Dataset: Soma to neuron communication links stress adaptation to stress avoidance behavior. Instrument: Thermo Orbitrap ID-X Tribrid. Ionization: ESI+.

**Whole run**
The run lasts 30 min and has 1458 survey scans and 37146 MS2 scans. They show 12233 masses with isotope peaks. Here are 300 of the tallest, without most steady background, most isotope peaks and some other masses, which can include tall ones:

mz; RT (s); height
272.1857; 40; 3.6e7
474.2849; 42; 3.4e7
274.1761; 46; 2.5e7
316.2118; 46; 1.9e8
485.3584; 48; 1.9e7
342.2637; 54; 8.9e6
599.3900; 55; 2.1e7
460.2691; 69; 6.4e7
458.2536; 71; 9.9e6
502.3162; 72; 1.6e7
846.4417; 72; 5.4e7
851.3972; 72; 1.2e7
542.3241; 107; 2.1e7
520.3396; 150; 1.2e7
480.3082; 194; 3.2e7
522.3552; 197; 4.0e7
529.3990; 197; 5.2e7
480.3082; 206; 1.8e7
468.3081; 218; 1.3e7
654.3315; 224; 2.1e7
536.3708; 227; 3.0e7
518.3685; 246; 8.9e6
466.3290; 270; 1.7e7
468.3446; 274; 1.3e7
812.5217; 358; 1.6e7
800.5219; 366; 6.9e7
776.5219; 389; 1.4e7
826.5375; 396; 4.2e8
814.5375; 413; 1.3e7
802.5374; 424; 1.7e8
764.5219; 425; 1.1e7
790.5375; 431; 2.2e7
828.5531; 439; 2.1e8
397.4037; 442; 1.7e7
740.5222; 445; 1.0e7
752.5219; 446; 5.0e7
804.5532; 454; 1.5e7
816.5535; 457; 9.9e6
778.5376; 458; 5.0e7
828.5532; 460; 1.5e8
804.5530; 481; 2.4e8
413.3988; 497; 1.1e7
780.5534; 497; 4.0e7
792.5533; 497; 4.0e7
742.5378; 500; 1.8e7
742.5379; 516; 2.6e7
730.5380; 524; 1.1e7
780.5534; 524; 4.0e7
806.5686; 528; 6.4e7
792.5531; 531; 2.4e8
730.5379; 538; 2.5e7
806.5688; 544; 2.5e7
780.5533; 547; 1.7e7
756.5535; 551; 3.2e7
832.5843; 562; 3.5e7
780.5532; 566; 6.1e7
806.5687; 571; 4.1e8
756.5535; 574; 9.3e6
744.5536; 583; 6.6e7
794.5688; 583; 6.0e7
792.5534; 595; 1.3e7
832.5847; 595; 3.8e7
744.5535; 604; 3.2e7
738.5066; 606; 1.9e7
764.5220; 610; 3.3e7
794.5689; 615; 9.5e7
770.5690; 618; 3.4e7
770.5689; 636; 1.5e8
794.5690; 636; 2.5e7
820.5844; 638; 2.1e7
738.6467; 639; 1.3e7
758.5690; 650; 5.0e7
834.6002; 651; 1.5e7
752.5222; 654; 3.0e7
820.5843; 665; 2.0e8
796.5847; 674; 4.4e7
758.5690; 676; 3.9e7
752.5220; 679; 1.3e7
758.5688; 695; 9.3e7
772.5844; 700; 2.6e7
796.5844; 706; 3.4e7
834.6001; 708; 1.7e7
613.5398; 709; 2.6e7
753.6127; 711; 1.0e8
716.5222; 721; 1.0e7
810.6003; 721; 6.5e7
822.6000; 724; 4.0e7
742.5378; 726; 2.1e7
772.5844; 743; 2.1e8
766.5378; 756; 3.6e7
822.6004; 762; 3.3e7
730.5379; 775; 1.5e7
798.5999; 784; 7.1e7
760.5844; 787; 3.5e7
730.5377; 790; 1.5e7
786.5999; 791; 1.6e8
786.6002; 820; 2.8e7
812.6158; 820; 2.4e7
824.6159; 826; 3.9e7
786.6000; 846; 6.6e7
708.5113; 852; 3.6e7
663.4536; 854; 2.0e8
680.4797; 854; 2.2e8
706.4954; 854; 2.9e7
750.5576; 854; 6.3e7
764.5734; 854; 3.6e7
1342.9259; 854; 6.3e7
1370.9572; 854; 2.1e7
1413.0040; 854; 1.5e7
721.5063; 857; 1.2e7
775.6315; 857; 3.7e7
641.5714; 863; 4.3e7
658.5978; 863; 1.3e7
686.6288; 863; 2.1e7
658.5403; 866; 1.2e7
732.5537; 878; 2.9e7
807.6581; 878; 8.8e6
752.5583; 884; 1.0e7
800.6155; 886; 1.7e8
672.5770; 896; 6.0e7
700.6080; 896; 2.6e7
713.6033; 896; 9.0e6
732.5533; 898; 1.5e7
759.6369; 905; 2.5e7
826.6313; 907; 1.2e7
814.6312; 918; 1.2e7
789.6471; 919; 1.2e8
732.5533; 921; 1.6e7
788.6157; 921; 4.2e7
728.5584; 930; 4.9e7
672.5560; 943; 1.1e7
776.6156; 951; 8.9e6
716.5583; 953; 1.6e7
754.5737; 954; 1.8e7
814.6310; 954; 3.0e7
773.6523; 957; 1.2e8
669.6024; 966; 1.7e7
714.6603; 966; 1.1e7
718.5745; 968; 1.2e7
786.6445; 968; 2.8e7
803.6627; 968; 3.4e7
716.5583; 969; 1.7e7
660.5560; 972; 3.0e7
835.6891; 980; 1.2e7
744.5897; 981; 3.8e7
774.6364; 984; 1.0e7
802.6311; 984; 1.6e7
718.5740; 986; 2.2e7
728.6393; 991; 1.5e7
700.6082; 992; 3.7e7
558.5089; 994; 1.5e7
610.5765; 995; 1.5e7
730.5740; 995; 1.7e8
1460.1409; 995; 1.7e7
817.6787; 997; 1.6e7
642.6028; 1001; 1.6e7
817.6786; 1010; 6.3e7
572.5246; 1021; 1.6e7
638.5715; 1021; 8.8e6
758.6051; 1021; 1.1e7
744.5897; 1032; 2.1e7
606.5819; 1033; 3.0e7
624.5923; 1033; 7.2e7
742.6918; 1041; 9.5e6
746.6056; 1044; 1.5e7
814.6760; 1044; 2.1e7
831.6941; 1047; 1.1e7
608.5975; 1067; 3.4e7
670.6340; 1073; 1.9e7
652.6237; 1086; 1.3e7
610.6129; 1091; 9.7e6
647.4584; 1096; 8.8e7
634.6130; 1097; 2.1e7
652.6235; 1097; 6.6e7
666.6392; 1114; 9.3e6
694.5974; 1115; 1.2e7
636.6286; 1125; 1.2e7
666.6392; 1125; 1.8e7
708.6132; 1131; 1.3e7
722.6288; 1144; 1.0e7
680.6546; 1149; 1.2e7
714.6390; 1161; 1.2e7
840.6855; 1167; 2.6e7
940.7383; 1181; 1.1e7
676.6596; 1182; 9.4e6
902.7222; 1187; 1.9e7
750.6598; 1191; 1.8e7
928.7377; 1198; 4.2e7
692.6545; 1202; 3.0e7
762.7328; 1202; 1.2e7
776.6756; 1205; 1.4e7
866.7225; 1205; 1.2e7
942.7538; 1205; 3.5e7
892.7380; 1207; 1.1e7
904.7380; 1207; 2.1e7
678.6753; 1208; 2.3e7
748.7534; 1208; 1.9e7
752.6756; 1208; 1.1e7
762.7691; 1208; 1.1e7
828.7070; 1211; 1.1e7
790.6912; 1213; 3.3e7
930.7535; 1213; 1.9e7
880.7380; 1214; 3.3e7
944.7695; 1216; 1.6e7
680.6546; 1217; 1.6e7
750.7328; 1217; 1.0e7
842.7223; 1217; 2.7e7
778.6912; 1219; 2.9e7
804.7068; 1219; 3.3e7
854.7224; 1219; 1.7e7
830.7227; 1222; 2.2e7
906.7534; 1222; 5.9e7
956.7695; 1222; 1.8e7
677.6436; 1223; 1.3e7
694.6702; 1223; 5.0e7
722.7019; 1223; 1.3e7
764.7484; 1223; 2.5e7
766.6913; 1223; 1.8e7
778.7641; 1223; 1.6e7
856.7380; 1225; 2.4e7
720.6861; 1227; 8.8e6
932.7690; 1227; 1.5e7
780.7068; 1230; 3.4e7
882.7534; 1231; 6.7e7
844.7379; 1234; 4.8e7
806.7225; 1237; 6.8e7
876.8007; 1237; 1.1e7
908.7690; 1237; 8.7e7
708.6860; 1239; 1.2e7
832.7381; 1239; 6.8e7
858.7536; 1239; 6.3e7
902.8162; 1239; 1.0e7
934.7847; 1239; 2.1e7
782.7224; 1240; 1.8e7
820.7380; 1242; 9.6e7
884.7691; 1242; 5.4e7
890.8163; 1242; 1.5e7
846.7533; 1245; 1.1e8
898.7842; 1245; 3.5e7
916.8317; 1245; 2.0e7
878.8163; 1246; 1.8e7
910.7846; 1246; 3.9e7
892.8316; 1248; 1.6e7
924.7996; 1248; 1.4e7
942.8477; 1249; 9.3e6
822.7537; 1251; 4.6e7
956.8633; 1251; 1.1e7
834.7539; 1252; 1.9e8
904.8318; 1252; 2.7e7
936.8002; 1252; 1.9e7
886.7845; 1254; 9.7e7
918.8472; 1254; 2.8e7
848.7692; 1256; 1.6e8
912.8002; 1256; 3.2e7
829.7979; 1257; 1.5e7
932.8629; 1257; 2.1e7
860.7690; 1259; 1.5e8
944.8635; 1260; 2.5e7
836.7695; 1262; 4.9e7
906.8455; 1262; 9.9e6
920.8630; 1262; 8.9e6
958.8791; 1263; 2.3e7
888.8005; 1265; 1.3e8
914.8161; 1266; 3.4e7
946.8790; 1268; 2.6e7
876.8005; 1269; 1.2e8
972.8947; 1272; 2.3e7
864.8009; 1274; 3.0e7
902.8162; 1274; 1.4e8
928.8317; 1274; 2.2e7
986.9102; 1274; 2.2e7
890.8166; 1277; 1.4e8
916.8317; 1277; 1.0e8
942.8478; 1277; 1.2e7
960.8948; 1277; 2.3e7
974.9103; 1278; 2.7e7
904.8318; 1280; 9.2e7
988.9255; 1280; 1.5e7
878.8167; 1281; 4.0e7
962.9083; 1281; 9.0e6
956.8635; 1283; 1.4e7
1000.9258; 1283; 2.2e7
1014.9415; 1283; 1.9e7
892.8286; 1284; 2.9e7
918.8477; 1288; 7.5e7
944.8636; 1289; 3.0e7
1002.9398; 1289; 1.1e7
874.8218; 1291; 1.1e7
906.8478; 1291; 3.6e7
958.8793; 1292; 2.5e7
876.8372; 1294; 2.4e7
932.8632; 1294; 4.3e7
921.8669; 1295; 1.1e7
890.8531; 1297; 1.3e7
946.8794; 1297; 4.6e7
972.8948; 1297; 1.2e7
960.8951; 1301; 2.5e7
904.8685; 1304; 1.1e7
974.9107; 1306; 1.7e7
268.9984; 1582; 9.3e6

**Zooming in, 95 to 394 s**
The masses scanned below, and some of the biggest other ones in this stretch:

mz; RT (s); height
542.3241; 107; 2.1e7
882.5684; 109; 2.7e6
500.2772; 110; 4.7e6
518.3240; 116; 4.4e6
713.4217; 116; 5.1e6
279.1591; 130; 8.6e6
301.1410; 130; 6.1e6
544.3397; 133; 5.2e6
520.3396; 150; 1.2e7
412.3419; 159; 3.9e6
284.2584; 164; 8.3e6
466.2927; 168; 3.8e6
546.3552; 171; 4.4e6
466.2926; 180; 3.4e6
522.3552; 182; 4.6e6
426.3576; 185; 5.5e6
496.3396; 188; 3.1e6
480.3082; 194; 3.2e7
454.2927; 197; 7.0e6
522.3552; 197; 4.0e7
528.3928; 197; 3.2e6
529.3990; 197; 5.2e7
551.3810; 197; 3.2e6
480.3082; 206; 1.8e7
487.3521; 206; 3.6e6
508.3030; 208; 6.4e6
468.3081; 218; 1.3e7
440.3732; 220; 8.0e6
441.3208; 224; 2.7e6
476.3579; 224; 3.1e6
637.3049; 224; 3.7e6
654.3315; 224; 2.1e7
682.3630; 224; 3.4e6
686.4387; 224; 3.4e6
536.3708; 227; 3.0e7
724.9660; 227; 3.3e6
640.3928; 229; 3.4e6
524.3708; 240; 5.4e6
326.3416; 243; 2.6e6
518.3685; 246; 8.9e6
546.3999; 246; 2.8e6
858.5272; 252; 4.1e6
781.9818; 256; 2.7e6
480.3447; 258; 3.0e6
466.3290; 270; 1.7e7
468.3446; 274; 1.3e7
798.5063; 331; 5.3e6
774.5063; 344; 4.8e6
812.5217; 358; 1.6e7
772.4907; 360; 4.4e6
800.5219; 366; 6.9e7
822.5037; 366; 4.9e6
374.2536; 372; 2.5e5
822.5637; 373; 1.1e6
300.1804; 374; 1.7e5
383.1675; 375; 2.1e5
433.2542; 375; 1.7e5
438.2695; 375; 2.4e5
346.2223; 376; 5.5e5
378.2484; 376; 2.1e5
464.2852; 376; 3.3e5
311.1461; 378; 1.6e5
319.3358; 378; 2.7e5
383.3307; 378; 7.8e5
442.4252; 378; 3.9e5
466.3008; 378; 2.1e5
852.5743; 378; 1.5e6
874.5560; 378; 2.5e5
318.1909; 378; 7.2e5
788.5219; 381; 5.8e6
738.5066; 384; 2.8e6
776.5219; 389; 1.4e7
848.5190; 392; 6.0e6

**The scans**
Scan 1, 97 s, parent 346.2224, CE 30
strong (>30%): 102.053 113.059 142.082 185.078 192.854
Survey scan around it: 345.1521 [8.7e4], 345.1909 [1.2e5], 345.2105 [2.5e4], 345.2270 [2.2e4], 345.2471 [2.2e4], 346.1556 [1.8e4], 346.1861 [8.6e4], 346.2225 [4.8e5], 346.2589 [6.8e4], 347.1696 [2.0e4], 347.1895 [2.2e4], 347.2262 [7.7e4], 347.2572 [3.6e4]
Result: Best ion formula, uncertain: C17H32NO6+. A better scan would help confirm this. Much of the strong signal is not assigned to this ion.

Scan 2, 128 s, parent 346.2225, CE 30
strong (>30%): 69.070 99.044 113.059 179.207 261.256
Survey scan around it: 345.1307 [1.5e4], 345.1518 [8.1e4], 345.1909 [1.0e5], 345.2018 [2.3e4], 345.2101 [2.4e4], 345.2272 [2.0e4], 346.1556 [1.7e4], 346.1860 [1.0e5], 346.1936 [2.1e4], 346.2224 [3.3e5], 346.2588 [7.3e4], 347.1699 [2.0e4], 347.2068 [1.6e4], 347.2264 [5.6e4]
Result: Composition C17H32NO6+; not identified further. Estimated probability 0.91.
Annotated peaks:
  m/z 113.059 C6H9O2+
  m/z 99.044 C5H7O2+
  m/z 69.070 C5H9+
Chance of each structure for C17H28O6 [M+NH4]+:
  C=CC(=O)OCCCOCC(C)(C)COCCCOC(=O)C=C: 0.18
  none of these: 0.82

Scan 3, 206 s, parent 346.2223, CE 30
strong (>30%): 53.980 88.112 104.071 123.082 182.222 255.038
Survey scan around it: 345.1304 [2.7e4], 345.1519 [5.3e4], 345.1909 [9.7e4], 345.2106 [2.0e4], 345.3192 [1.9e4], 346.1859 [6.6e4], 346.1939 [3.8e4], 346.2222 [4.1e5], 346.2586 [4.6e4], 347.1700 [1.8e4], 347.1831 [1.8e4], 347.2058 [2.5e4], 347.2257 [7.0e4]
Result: Best ion formula, uncertain: C17H32NO6+. A better scan would help confirm this.

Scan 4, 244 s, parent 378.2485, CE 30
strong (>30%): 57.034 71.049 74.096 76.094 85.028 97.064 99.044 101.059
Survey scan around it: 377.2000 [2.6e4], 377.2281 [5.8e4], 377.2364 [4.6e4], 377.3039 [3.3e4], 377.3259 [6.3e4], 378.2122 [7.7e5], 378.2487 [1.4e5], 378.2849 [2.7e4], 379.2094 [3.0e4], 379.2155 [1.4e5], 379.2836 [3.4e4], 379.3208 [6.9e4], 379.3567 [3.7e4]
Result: Composition C18H36NO7+; not identified further. Estimated probability 0.96.
Annotated peaks:
  m/z 101.059 C5H9O2+
  m/z 99.044 C5H7O2+
  m/z 97.064 C6H9O+
  m/z 85.028 C4H5O2+
  m/z 74.096 C4H12N+
  m/z 71.049 C4H7O+
  m/z 57.034 C3H5O+

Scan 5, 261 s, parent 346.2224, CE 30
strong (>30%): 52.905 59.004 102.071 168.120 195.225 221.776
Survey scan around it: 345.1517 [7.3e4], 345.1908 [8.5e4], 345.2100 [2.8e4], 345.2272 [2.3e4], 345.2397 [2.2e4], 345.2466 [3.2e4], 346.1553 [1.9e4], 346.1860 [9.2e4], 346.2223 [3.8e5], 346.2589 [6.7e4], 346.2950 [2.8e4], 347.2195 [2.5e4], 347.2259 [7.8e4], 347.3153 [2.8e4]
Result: Composition C17H32NO6+; not identified further. A better scan would help confirm this. Much of the strong signal is not assigned to this ion.

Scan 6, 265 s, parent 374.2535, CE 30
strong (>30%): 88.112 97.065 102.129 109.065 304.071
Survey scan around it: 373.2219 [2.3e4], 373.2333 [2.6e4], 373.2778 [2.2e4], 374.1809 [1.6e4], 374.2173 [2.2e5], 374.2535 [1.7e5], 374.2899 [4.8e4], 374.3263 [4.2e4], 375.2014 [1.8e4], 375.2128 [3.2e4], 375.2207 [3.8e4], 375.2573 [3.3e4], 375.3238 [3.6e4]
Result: Composition C19H36NO6+; not identified further. Estimated probability 0.91.
Annotated peaks:
  m/z 109.065 C7H9O+
  m/z 97.065 C6H9O+
  m/z 88.112 C5H14N+

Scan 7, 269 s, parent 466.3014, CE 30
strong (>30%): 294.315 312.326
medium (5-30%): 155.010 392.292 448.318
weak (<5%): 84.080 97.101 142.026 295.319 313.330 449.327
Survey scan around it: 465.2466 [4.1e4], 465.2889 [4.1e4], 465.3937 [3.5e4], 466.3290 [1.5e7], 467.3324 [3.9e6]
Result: Tentative formulas, best first: C22H44NO9+ 0.57. The spectrum may be mixed.

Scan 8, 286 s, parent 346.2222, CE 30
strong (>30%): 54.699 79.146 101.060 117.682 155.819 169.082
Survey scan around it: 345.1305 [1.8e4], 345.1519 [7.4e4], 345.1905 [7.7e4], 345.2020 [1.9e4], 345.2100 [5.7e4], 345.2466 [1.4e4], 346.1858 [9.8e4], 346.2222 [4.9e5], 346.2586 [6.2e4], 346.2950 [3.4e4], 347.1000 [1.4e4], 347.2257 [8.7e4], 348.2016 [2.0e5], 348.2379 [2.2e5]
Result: Best ion formula, uncertain: C17H32NO6+. A better scan would help confirm this. Much of the strong signal is not assigned to this ion.

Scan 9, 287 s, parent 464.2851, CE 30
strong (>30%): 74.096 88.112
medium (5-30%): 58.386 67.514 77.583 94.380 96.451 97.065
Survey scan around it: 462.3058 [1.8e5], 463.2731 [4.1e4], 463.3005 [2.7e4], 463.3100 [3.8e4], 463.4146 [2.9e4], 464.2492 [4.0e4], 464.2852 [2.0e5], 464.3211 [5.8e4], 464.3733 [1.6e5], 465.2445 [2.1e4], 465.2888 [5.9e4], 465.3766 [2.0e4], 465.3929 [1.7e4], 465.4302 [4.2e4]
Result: Best ion formula, uncertain: C22H42NO9+. Another ion of the same compound would help confirm this. Estimated probability 0.74. The spectrum may be mixed.
Annotated peaks:
  m/z 97.065 C6H9O+
  m/z 88.112 C5H14N+
  m/z 74.096 C4H12N+

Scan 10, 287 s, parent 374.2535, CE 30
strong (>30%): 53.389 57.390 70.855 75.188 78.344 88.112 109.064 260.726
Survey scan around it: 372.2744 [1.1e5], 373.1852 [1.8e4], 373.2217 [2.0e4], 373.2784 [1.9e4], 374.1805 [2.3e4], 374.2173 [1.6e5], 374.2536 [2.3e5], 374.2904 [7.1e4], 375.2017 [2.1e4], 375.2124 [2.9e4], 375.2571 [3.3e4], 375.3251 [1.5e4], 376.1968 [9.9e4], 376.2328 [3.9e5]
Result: Best ion formula, uncertain: C19H36NO6+. Much of the strong signal is not assigned to this ion. The spectrum may be mixed.

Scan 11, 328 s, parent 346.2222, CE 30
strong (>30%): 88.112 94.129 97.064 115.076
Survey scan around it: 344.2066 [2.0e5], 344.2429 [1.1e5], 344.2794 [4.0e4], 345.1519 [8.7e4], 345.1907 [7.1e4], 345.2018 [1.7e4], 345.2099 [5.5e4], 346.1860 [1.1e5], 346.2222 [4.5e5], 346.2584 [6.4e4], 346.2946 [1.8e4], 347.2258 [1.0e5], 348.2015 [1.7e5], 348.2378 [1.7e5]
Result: Composition C17H32NO6+; not identified further. Estimated probability 0.94.
Annotated peaks:
  m/z 115.076 C6H11O2+
  m/z 97.064 C6H9O+
  m/z 88.112 C5H14N+

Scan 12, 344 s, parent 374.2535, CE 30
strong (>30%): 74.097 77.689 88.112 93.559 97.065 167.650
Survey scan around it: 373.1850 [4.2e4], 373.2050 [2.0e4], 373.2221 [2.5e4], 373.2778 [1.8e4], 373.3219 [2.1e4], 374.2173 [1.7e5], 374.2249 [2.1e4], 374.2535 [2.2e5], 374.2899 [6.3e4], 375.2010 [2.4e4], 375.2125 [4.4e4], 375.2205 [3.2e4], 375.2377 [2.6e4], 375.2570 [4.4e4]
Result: Best ion formula, uncertain: C19H36NO6+. Estimated probability 0.62. The spectrum may be mixed.
Annotated peaks:
  m/z 97.065 C6H9O+
  m/z 88.112 C5H14N+
  m/z 74.097 C4H12N+

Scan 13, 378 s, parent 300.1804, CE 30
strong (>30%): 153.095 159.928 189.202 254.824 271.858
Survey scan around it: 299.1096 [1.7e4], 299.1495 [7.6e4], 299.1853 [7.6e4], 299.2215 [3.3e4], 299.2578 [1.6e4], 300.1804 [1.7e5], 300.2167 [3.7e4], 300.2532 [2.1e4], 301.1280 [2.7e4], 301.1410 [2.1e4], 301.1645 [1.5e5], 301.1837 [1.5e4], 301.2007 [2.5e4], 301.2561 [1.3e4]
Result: Best ion formula, uncertain: C15H26NO5+. A better scan would help confirm this. Much of the strong signal is not assigned to this ion.

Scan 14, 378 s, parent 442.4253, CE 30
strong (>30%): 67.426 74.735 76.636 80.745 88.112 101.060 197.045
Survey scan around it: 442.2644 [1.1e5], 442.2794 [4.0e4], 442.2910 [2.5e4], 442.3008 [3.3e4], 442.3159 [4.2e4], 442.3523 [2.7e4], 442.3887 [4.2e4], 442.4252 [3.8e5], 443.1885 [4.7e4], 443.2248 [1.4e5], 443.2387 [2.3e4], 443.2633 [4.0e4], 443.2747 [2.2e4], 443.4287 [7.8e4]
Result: Best ion formula, uncertain: C27H56NO3+. Much of the strong signal is not assigned to this ion. The spectrum may be mixed.

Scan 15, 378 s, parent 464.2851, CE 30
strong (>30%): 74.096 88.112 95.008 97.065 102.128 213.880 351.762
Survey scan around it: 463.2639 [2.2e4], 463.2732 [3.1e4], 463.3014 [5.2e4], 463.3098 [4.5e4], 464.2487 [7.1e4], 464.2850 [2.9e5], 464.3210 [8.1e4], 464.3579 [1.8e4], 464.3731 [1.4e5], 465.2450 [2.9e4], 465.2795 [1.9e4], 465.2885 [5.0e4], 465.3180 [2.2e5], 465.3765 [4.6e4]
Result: Best ion formula, uncertain: C22H42NO9+. Another ion of the same compound would help confirm this. Estimated probability 0.83. The spectrum may be mixed.
Annotated peaks:
  m/z 102.128 C6H16N+
  m/z 97.065 C6H9O+
  m/z 88.112 C5H14N+
  m/z 74.096 C4H12N+

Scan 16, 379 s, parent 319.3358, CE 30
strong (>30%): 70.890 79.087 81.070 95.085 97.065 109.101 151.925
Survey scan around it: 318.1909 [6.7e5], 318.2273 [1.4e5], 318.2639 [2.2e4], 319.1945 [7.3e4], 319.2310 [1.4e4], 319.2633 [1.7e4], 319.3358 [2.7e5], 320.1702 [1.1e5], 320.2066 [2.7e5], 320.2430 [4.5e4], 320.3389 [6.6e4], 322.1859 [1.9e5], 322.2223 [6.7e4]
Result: Best ion formula, uncertain: C23H43+. Estimated probability 0.60.
Annotated peaks:
  m/z 109.101 C8H13+
  m/z 95.085 C7H11+
  m/z 81.070 C6H9+

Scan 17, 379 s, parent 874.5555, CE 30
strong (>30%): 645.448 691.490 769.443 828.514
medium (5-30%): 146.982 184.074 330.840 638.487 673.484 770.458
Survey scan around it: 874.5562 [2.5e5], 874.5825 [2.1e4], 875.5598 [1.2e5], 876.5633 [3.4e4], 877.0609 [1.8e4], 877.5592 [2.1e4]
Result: Composition C47H82NNaO10P+; not identified further. Another ion of the same compound would help confirm this. Estimated probability 0.97.
Annotated peaks:
  m/z 828.514 C45H76NNaO9P+ (loss of C2H6O)
  m/z 638.487 C35H70NNaO5P+
  m/z 146.982 C2H5NaO4P+

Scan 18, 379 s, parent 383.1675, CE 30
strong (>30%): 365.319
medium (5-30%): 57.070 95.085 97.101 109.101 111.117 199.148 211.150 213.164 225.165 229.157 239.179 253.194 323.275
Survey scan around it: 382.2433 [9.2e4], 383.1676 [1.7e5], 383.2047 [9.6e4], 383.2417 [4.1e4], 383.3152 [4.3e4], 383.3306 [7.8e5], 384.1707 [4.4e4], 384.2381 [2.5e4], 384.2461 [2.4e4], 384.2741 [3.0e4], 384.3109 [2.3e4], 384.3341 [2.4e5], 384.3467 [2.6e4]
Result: Composition C17H28NaO8+; not identified further. Another ion of the same compound would help confirm this. The spectrum may be mixed.

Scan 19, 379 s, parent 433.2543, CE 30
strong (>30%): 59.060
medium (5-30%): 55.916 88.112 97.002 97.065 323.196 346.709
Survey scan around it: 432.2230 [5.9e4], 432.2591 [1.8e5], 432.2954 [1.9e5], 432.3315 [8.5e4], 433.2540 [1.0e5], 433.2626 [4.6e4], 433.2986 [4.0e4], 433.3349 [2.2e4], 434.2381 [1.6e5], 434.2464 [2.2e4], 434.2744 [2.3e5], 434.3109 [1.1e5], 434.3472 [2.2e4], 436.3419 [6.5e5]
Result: Small ions: 97.065 C6H9O+, 88.112 C5H14N+, 59.060 C2H7N2+. Tentative formulas, best first: C20H37N2O8+ 0.36. The spectrum may be mixed.

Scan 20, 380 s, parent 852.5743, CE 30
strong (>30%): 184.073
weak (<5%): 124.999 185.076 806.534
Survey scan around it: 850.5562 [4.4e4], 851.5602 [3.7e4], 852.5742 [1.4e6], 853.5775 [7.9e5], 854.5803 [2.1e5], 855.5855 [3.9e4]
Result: Composition C47H83NO10P+; not identified further. Estimated probability 0.98.
Annotated peaks:
  m/z 184.073 C5H15NO4P+

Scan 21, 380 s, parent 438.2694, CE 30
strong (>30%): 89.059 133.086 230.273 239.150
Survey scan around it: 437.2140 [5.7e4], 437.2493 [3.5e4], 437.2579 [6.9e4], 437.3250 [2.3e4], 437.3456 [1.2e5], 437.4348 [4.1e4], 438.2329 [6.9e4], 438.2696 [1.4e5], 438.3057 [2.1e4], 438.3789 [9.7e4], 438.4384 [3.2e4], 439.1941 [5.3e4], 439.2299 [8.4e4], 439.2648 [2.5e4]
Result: Best ion formula, uncertain: C20H40NO9+. Another ion of the same compound would help confirm this. Estimated probability 0.75. The spectrum may be mixed.
Annotated peaks:
  m/z 239.150 C13H21NO3+•
  m/z 133.086 C6H13O3+
  m/z 89.059 C4H9O2+

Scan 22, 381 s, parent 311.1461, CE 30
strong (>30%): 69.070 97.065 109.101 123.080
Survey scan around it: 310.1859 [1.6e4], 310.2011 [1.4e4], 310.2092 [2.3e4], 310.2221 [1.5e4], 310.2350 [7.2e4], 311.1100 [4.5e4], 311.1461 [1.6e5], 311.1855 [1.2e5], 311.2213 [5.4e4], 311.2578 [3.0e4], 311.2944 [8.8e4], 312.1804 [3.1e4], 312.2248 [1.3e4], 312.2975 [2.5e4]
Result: Best ion formula, uncertain: C14H24NaO6+. Another ion of the same compound would help confirm this. Estimated probability 0.77. The spectrum may be mixed.
Annotated peaks:
  m/z 123.080 C8H11O+ (loss of C6H13NaO5)
  m/z 109.101 C8H13+
  m/z 97.065 C6H9O+
  m/z 69.070 C5H9+

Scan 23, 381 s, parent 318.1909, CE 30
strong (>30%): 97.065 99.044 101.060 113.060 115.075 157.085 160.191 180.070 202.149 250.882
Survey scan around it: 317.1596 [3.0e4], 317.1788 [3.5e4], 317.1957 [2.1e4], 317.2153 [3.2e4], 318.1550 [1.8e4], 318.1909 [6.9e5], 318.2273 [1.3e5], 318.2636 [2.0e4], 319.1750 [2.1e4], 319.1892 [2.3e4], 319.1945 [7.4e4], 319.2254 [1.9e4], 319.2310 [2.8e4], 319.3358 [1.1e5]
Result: Best ion formula, uncertain: C15H28NO6+. Estimated probability 0.87.
Annotated peaks:
  m/z 157.085 C8H13O3+ (loss of C7H15NO3)
  m/z 115.075 C6H11O2+
  m/z 113.060 C6H9O2+
  m/z 101.060 C5H9O2+
  m/z 99.044 C5H7O2+
  m/z 97.065 C6H9O+

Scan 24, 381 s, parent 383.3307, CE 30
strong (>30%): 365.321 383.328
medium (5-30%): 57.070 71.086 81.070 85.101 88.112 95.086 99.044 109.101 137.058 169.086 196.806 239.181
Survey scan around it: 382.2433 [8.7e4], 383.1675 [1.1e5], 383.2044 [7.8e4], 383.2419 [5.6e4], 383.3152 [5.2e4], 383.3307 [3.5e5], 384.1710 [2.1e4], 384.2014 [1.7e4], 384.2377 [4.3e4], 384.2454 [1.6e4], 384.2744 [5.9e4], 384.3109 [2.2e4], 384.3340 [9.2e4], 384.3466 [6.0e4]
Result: Best ion formula, uncertain: C27H43O+. Estimated probability 0.52.
Annotated peaks:
  m/z 383.328 precursor
  m/z 365.321 C27H41+ (loss of H2O)
  m/z 109.101 C8H13+
  m/z 95.086 C7H11+
  m/z 85.101 C6H13+
  m/z 81.070 C6H9+
  m/z 71.086 C5H11+
  m/z 57.070 C4H9+
Chance of each structure for C27H42O [M+H]+:
  CC(C)CCCC(C)C1CCC2C3=CC=C4CC(O)CCC4(C)C3=CCC21C: 0.07
  CC(C)CCCC(C)C1CCC2C3=CC=C4CC(O)CCC4(C)C3C=CC21C: 0.04
  Cc1cc2c(c3c1C(C(C)CCCC(C)C)CC3)CCC1CC(O)CCC21C: 0.04
  CC(C)CCCC(C)C1CCC2C3=CC=C4C=C(O)CCC4(C)C3CCC21C: 0.03
  none of these: 0.82

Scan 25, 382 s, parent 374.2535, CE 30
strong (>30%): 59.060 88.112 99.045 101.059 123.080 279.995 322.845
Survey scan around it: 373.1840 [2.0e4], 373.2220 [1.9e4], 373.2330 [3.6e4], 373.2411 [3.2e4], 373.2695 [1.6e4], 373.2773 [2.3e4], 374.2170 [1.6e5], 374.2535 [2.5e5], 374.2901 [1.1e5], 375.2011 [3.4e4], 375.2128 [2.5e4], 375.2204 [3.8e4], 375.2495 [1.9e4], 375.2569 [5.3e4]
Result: Best ion formula, uncertain: C19H36NO6+. A better scan would help confirm this. Estimated probability 0.88. The spectrum may be mixed.
Annotated peaks:
  m/z 123.080 C8H11O+
  m/z 101.059 C5H9O2+
  m/z 88.112 C5H14N+

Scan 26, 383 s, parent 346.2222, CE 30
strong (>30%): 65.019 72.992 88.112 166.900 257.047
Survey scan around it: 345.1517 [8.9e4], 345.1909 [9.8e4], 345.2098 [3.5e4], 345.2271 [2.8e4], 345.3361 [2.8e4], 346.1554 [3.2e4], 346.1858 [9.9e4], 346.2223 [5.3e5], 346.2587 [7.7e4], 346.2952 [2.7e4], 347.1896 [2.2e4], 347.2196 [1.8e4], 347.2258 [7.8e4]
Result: Composition C17H32NO6+; not identified further. A better scan would help confirm this. Much of the strong signal is not assigned to this ion.

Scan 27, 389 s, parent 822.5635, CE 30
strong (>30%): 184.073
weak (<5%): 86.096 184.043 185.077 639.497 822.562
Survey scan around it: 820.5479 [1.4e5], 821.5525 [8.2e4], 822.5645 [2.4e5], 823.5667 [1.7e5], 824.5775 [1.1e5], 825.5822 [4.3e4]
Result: Probably PC 38:6;O, C46H80NO9P, as [M+H]+. Estimated probability 0.89.
Annotated peaks:
  m/z 822.562 precursor
  m/z 184.073 C5H15NO4P+

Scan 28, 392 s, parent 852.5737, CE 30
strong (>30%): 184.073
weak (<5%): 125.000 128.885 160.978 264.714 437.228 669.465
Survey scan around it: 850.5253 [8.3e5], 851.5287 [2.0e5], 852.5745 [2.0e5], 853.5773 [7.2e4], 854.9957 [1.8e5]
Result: Best ion formula, uncertain: C47H83NO10P+.
Annotated peaks:
  m/z 184.073 C5H15NO4P+

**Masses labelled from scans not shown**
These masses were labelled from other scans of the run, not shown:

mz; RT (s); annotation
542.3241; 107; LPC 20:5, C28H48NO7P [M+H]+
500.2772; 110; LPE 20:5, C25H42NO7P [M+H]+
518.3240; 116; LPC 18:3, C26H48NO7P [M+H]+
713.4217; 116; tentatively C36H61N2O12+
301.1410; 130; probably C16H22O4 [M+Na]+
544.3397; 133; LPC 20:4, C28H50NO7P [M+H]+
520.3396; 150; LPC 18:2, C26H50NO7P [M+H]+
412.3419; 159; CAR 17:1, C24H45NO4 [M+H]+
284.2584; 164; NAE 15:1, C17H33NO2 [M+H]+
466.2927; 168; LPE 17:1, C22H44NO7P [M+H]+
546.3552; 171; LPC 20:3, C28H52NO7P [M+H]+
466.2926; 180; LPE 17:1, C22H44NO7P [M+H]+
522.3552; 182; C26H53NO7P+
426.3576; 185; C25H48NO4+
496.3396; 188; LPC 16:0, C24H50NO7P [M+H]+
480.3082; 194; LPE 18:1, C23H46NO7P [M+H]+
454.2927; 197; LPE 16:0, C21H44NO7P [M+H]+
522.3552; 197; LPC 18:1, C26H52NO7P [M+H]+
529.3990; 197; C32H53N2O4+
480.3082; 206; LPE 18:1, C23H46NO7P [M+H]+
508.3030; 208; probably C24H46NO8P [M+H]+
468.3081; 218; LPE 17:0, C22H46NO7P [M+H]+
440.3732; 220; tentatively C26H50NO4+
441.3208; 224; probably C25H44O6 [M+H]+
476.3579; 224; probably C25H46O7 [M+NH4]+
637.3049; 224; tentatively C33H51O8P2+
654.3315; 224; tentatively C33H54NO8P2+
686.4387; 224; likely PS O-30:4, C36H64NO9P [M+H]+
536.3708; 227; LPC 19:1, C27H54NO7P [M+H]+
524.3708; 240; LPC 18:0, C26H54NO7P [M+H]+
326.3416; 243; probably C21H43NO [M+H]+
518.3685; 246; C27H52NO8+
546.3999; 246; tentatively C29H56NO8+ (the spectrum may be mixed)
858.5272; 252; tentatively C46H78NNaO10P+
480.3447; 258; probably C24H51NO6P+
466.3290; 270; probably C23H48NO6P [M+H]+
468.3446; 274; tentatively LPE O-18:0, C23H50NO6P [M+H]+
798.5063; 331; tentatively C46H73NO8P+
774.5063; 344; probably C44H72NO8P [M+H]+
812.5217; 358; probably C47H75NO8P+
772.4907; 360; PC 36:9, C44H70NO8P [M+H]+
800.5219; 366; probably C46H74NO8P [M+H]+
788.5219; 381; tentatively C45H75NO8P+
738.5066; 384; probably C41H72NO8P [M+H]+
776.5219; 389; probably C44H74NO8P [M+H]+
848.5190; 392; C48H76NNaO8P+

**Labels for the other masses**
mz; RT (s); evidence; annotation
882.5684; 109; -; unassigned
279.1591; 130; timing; probably [M+H]+ of the molecule that gives 301.1410 (C16H22O4)
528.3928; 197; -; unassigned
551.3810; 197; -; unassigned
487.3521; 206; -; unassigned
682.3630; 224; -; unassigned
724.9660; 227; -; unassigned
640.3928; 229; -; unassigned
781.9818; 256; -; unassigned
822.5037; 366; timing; probably [M+Na]+ of the molecule that gives 800.5219 (C46H74NO8P)
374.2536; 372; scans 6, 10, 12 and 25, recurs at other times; C19H36NO6+ (perhaps background, or a peak's tail)
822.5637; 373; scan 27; likely PC 38:6;O, C46H80NO9P [M+H]+
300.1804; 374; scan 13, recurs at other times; tentatively C15H26NO5+ (the spectrum may be mixed) (perhaps background, or a peak's tail)
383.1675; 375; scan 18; probably C17H28NaO8+ (the spectrum may be mixed)
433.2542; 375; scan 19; unassigned
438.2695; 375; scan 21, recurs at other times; tentatively C20H40NO9+ (the spectrum may be mixed) (perhaps background, or a peak's tail)
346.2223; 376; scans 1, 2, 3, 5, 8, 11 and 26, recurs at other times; tentatively C17H32NO6+ (the spectrum may be mixed) (perhaps background, or a peak's tail)
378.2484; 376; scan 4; C18H36NO7+
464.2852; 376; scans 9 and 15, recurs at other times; tentatively C22H42NO9+ (the spectrum may be mixed) (perhaps background, or a peak's tail)
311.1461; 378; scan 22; tentatively C14H24NaO6+ (the spectrum may be mixed)
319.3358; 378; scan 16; tentatively C23H43+
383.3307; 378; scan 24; tentatively C27H43O+
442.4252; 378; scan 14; tentatively C27H56NO3+ (the spectrum may be mixed)
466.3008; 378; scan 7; unassigned
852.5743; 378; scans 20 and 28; C47H83NO10P+
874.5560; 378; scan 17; probably C47H82NNaO10P+
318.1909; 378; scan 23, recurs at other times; tentatively C15H28NO6+ (perhaps background, or a peak's tail)

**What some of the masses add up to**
- At 130 s, 2 masses probably come from one molecule, C16H22O4: 301.1410 [M+Na]+ and 279.1591 [M+H]+.
- At 366 s, 2 masses probably come from one molecule, C46H74NO8P: 800.5219 [M+H]+ and 822.5037 [M+Na]+.